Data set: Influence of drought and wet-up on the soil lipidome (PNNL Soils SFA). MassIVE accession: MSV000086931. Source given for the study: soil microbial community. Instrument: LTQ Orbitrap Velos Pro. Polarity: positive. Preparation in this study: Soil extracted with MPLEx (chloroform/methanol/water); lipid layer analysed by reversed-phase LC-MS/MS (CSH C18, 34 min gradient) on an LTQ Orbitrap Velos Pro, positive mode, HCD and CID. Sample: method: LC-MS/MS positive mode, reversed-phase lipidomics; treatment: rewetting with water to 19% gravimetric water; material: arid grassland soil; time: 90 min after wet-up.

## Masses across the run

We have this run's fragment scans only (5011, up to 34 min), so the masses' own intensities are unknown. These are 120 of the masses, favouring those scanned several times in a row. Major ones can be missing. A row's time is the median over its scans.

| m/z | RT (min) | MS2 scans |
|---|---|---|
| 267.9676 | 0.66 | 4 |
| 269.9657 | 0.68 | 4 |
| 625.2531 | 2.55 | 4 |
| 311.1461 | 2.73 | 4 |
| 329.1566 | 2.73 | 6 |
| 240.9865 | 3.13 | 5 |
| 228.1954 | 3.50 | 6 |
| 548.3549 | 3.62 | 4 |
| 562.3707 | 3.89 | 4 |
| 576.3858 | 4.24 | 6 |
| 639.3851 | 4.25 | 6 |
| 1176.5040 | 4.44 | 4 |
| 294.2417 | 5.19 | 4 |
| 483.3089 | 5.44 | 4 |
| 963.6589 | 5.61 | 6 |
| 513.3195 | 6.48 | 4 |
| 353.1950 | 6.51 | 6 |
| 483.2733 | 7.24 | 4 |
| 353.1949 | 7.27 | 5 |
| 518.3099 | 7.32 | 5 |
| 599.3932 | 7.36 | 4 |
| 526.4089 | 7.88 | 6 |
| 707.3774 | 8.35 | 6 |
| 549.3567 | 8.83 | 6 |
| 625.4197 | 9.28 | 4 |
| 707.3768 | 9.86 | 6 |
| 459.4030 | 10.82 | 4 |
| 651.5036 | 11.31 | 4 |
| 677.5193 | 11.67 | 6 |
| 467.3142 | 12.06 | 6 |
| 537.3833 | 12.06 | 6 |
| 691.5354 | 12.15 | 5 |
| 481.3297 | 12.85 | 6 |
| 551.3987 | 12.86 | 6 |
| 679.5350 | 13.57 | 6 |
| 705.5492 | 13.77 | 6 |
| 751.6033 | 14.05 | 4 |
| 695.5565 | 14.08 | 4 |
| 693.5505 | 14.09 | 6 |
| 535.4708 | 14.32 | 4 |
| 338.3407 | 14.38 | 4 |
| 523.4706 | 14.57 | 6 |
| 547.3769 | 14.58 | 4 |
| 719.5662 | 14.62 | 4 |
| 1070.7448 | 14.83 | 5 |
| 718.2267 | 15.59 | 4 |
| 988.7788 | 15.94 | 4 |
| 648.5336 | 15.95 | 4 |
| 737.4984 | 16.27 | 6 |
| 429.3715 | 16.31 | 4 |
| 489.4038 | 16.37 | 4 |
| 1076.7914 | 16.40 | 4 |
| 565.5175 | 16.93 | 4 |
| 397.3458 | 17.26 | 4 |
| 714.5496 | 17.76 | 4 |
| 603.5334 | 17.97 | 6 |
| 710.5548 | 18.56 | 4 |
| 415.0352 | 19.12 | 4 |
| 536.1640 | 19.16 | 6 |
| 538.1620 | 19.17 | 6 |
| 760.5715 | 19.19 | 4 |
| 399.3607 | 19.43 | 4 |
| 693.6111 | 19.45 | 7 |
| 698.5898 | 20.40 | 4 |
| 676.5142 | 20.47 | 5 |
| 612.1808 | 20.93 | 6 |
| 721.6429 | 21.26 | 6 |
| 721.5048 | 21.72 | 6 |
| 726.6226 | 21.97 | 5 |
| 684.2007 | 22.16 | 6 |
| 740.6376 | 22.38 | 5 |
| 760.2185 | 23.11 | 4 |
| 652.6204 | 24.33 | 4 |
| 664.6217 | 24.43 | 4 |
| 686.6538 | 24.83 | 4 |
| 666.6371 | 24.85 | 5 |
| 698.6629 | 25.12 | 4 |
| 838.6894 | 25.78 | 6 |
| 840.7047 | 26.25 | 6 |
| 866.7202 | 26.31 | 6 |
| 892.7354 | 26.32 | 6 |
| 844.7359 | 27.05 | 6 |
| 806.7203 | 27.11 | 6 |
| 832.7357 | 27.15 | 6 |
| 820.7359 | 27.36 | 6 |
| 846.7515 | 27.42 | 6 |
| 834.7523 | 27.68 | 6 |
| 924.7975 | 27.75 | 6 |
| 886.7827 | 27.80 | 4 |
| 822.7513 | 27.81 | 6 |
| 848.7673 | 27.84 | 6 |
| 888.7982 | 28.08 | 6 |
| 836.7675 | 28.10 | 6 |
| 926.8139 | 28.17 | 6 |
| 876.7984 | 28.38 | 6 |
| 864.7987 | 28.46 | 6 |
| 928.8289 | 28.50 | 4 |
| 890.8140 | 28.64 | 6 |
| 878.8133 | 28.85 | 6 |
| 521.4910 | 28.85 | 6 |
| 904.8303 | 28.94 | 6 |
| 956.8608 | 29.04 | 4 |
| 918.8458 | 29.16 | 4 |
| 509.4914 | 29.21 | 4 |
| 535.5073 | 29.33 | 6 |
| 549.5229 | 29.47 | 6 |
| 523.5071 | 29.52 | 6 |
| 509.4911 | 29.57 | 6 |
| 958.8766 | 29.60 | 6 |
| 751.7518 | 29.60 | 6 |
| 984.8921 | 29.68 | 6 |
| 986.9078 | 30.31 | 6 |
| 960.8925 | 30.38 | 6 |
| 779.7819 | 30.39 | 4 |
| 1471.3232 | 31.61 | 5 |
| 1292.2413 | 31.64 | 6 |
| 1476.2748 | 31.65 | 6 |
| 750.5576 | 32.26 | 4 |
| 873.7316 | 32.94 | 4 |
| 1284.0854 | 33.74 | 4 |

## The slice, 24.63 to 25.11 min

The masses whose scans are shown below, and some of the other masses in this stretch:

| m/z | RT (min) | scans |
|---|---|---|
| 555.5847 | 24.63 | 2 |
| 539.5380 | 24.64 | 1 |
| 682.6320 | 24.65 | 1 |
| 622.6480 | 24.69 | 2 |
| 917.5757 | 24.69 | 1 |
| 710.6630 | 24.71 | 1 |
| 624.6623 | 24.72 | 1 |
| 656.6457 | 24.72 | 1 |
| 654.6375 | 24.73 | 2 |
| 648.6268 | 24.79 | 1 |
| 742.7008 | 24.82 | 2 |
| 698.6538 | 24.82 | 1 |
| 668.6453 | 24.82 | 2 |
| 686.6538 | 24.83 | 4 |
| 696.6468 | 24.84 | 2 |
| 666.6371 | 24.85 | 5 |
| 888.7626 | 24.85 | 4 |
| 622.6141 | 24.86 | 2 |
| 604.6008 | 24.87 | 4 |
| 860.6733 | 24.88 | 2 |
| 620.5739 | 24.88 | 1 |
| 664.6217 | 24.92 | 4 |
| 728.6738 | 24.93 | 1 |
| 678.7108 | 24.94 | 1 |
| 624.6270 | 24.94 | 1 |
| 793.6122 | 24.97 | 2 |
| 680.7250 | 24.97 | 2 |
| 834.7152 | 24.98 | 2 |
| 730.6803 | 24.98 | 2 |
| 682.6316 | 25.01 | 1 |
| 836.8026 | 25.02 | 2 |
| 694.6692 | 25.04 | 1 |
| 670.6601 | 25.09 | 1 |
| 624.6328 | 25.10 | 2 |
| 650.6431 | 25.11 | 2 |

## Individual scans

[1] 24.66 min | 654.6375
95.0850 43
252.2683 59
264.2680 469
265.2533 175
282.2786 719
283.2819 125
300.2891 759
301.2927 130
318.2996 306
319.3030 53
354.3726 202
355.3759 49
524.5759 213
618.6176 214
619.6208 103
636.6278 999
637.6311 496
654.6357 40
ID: Likely the lipid Cer 41:0;O3 (C41H83NO4, [M+H]+).
Fragment ions:
  m/z 95.0850 C7H11+
  m/z 252.2683 C17H34N+
  m/z 264.2680 C18H34N+
  m/z 282.2786 C18H36NO+
  m/z 300.2891 C18H38NO2+
  m/z 318.2996 C18H40NO3+
  m/z 354.3726 C23H48NO+
  m/z 524.5759 C35H74NO+ (C6H10O3 lost)
  m/z 618.6176 C41H80NO2+ (2 H2O lost)
  m/z 636.6278 C41H82NO3+ (H2O lost)
  m/z 654.6357 C41H84NO4+ (precursor)

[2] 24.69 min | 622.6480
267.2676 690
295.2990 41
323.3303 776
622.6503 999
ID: Tentative composition C41H84NO2+.
Fragment ions:
  m/z 267.2676 C18H35O+
  m/z 295.2990 C20H39O+
  m/z 323.3303 C22H43O+
  m/z 622.6503 C41H84NO2+ (precursor)

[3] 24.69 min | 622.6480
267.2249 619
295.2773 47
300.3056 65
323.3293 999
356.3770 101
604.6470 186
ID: Tentative composition C41H84NO2+. This scan alone may not settle the call.
Fragment ions:
  m/z 323.3293 C22H43O+

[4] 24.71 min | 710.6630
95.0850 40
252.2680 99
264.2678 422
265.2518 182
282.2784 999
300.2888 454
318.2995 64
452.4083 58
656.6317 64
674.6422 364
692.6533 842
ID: A weak lead: Cer 44:1;O4, C44H87NO5, [M+H]+.
Fragment ions:
  m/z 95.0850 C7H11+
  m/z 252.2680 C17H34N+
  m/z 264.2678 C18H34N+
  m/z 265.2518 C18H33O+
  m/z 282.2784 C18H36NO+
  m/z 300.2888 C18H38NO2+
  m/z 318.2995 C18H40NO3+
  m/z 452.4083 C28H54NO3+
  m/z 656.6317 C44H82NO2+ (3 H2O lost)
  m/z 674.6422 C44H84NO3+ (2 H2O lost)
  m/z 692.6533 C44H86NO4+ (H2O lost)

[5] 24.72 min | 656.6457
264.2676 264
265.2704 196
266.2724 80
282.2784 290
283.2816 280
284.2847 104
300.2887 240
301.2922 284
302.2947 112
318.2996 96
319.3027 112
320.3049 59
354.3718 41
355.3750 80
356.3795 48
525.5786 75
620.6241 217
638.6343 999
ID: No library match. No formula scored well. Losses from the precursor: H2O to 638.6343, 2 H2O to 620.6241.

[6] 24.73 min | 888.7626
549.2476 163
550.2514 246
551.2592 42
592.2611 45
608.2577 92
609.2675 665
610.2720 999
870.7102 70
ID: Tentative composition C55H102NO7+. Much of the strong signal is not assigned to this ion.

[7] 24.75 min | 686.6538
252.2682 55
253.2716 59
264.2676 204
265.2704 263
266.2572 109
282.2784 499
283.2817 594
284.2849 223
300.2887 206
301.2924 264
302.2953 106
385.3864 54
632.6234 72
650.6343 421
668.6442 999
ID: Tentative composition C42H86NO5+. What was isolated is the M+2 isotope of that ion.

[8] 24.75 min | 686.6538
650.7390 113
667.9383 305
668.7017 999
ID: Reads as inorganic or metal-containing ion. This scan alone may not settle the call.

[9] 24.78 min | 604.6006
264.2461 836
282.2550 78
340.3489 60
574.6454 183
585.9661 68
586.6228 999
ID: The ion is C40H78NO2+. This scan alone may not settle the call. Much of the strong signal is not assigned to this ion.

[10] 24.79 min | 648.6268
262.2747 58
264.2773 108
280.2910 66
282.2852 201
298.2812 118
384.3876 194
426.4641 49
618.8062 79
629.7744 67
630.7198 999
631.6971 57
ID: Tentative composition C42H82NO3+. This scan alone may not settle the call.

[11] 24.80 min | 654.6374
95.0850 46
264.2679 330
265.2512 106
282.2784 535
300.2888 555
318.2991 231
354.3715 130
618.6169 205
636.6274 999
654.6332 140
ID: Likely the lipid Cer 41:0;O3 (C41H83NO4, [M+H]+).
Fragment ions:
  m/z 95.0850 C7H11+
  m/z 264.2679 C18H34N+
  m/z 265.2512 C18H33O+
  m/z 282.2784 C18H36NO+
  m/z 300.2888 C18H38NO2+
  m/z 318.2991 C18H40NO3+
  m/z 354.3715 C23H48NO+
  m/z 618.6169 C41H80NO2+ (2 H2O lost)
  m/z 636.6274 C41H82NO3+ (H2O lost)
  m/z 654.6332 C41H84NO4+ (precursor)

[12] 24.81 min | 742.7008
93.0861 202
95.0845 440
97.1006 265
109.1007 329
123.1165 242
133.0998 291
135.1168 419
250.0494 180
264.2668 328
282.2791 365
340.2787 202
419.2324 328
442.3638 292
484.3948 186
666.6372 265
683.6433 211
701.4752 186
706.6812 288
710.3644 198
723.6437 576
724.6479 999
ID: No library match. No formula scored well. Losses from the precursor: 2 H2O to 706.6812. By mass alone: 135.1168 C10H15+, 123.1165 C9H15+, 109.1007 C8H13+, 97.1006 C7H13+.

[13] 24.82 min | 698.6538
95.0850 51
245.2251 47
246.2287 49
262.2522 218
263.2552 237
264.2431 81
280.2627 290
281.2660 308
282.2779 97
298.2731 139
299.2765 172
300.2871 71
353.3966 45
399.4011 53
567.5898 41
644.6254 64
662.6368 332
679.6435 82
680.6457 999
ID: Tentative composition C43H86NO5+. What was isolated is the M+2 isotope of that ion.

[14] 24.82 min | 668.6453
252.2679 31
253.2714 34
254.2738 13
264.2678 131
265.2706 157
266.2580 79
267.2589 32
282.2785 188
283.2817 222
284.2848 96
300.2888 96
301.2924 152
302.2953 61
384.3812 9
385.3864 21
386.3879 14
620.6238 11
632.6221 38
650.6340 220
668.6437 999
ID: Tentative composition C42H84NO4+. What was isolated is the M+2 isotope of that ion.

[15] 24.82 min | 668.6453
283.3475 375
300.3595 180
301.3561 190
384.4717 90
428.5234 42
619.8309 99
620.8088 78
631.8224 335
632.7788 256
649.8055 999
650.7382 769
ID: Tentative composition C42H84NO4+. What was isolated is the M+2 isotope of that ion.

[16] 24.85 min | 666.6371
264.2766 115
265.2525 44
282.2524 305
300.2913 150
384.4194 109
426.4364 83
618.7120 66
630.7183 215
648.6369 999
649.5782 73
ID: Tentative composition C42H84NO4+. Much of the strong signal is not assigned to this ion.

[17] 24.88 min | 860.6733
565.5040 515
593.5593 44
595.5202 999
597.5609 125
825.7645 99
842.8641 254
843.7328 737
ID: Tentative composition C55H90NO6+.
Fragment ions:
  m/z 595.5202 C44H67+
  m/z 597.5609 C41H73O2+

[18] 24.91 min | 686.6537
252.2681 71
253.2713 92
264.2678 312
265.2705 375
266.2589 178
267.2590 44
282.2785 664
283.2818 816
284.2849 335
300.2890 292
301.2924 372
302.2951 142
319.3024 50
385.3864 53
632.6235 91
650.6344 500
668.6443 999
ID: Tentative composition C42H86NO5+. What was isolated is the M+2 isotope of that ion.

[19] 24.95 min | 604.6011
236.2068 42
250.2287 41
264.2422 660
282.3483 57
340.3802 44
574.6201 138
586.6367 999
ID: Reads as inorganic or metal-containing ion.

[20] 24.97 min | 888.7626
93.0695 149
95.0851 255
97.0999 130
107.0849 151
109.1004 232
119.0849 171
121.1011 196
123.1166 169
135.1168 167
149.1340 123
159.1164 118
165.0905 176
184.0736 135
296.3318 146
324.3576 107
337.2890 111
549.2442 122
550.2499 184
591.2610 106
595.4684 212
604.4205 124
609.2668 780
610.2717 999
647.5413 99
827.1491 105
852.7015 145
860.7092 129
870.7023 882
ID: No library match. No formula scored well. By mass alone: 159.1164 C12H15+, 135.1168 C10H15+, 123.1166 C9H15+, 121.1011 C9H13+, 119.0849 C9H11+, 109.1004 C8H13+, 107.0849 C8H11+, 95.0851 C7H11+, 93.0695 C7H9+.

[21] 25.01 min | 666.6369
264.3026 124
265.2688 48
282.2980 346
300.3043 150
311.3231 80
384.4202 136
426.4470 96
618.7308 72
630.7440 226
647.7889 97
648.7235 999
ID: Tentative composition C42H84NO4+. This scan alone may not settle the call. Much of the strong signal is not assigned to this ion.

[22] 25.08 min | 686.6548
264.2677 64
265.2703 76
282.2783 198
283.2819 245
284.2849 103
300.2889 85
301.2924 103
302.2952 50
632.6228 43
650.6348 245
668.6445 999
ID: Tentative composition C42H86NO5+. What was isolated is the M+2 isotope of that ion.

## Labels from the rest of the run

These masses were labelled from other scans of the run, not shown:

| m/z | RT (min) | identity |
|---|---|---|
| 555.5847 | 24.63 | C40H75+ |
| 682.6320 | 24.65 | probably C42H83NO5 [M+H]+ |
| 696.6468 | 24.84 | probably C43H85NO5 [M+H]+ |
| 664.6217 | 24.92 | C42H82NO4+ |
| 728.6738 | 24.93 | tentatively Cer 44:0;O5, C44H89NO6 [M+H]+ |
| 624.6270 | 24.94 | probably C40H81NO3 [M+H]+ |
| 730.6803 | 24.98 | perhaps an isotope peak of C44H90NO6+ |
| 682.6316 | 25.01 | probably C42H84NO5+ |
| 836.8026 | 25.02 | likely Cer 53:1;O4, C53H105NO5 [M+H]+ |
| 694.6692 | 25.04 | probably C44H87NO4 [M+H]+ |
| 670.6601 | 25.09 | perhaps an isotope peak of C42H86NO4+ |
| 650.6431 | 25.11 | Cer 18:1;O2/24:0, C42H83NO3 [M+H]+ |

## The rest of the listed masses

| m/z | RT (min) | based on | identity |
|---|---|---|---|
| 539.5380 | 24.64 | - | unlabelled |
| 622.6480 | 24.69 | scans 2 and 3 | tentatively C41H84NO2+ |
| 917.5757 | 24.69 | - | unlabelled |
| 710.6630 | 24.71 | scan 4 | tentatively Cer 44:1;O4, C44H87NO5 [M+H]+ |
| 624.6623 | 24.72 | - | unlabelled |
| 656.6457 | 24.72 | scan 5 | unlabelled |
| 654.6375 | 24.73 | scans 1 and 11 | likely Cer 41:0;O3, C41H83NO4 [M+H]+ |
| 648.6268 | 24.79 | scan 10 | tentatively C42H82NO3+ |
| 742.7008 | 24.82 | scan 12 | unlabelled |
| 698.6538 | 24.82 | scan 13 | perhaps an isotope peak of C43H86NO5+ |
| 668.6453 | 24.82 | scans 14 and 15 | perhaps an isotope peak of C42H84NO4+ |
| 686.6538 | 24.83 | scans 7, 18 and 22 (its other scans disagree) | perhaps an isotope peak of C42H86NO5+ |
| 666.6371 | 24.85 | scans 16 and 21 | tentatively C42H84NO4+ (the spectrum may be mixed) |
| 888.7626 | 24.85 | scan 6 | tentatively C55H102NO7+ (the spectrum may be mixed) |
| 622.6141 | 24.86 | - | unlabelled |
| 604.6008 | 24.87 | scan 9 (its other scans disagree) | probably C40H78NO2+ (the spectrum may be mixed) |
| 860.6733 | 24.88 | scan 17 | tentatively C55H90NO6+ |
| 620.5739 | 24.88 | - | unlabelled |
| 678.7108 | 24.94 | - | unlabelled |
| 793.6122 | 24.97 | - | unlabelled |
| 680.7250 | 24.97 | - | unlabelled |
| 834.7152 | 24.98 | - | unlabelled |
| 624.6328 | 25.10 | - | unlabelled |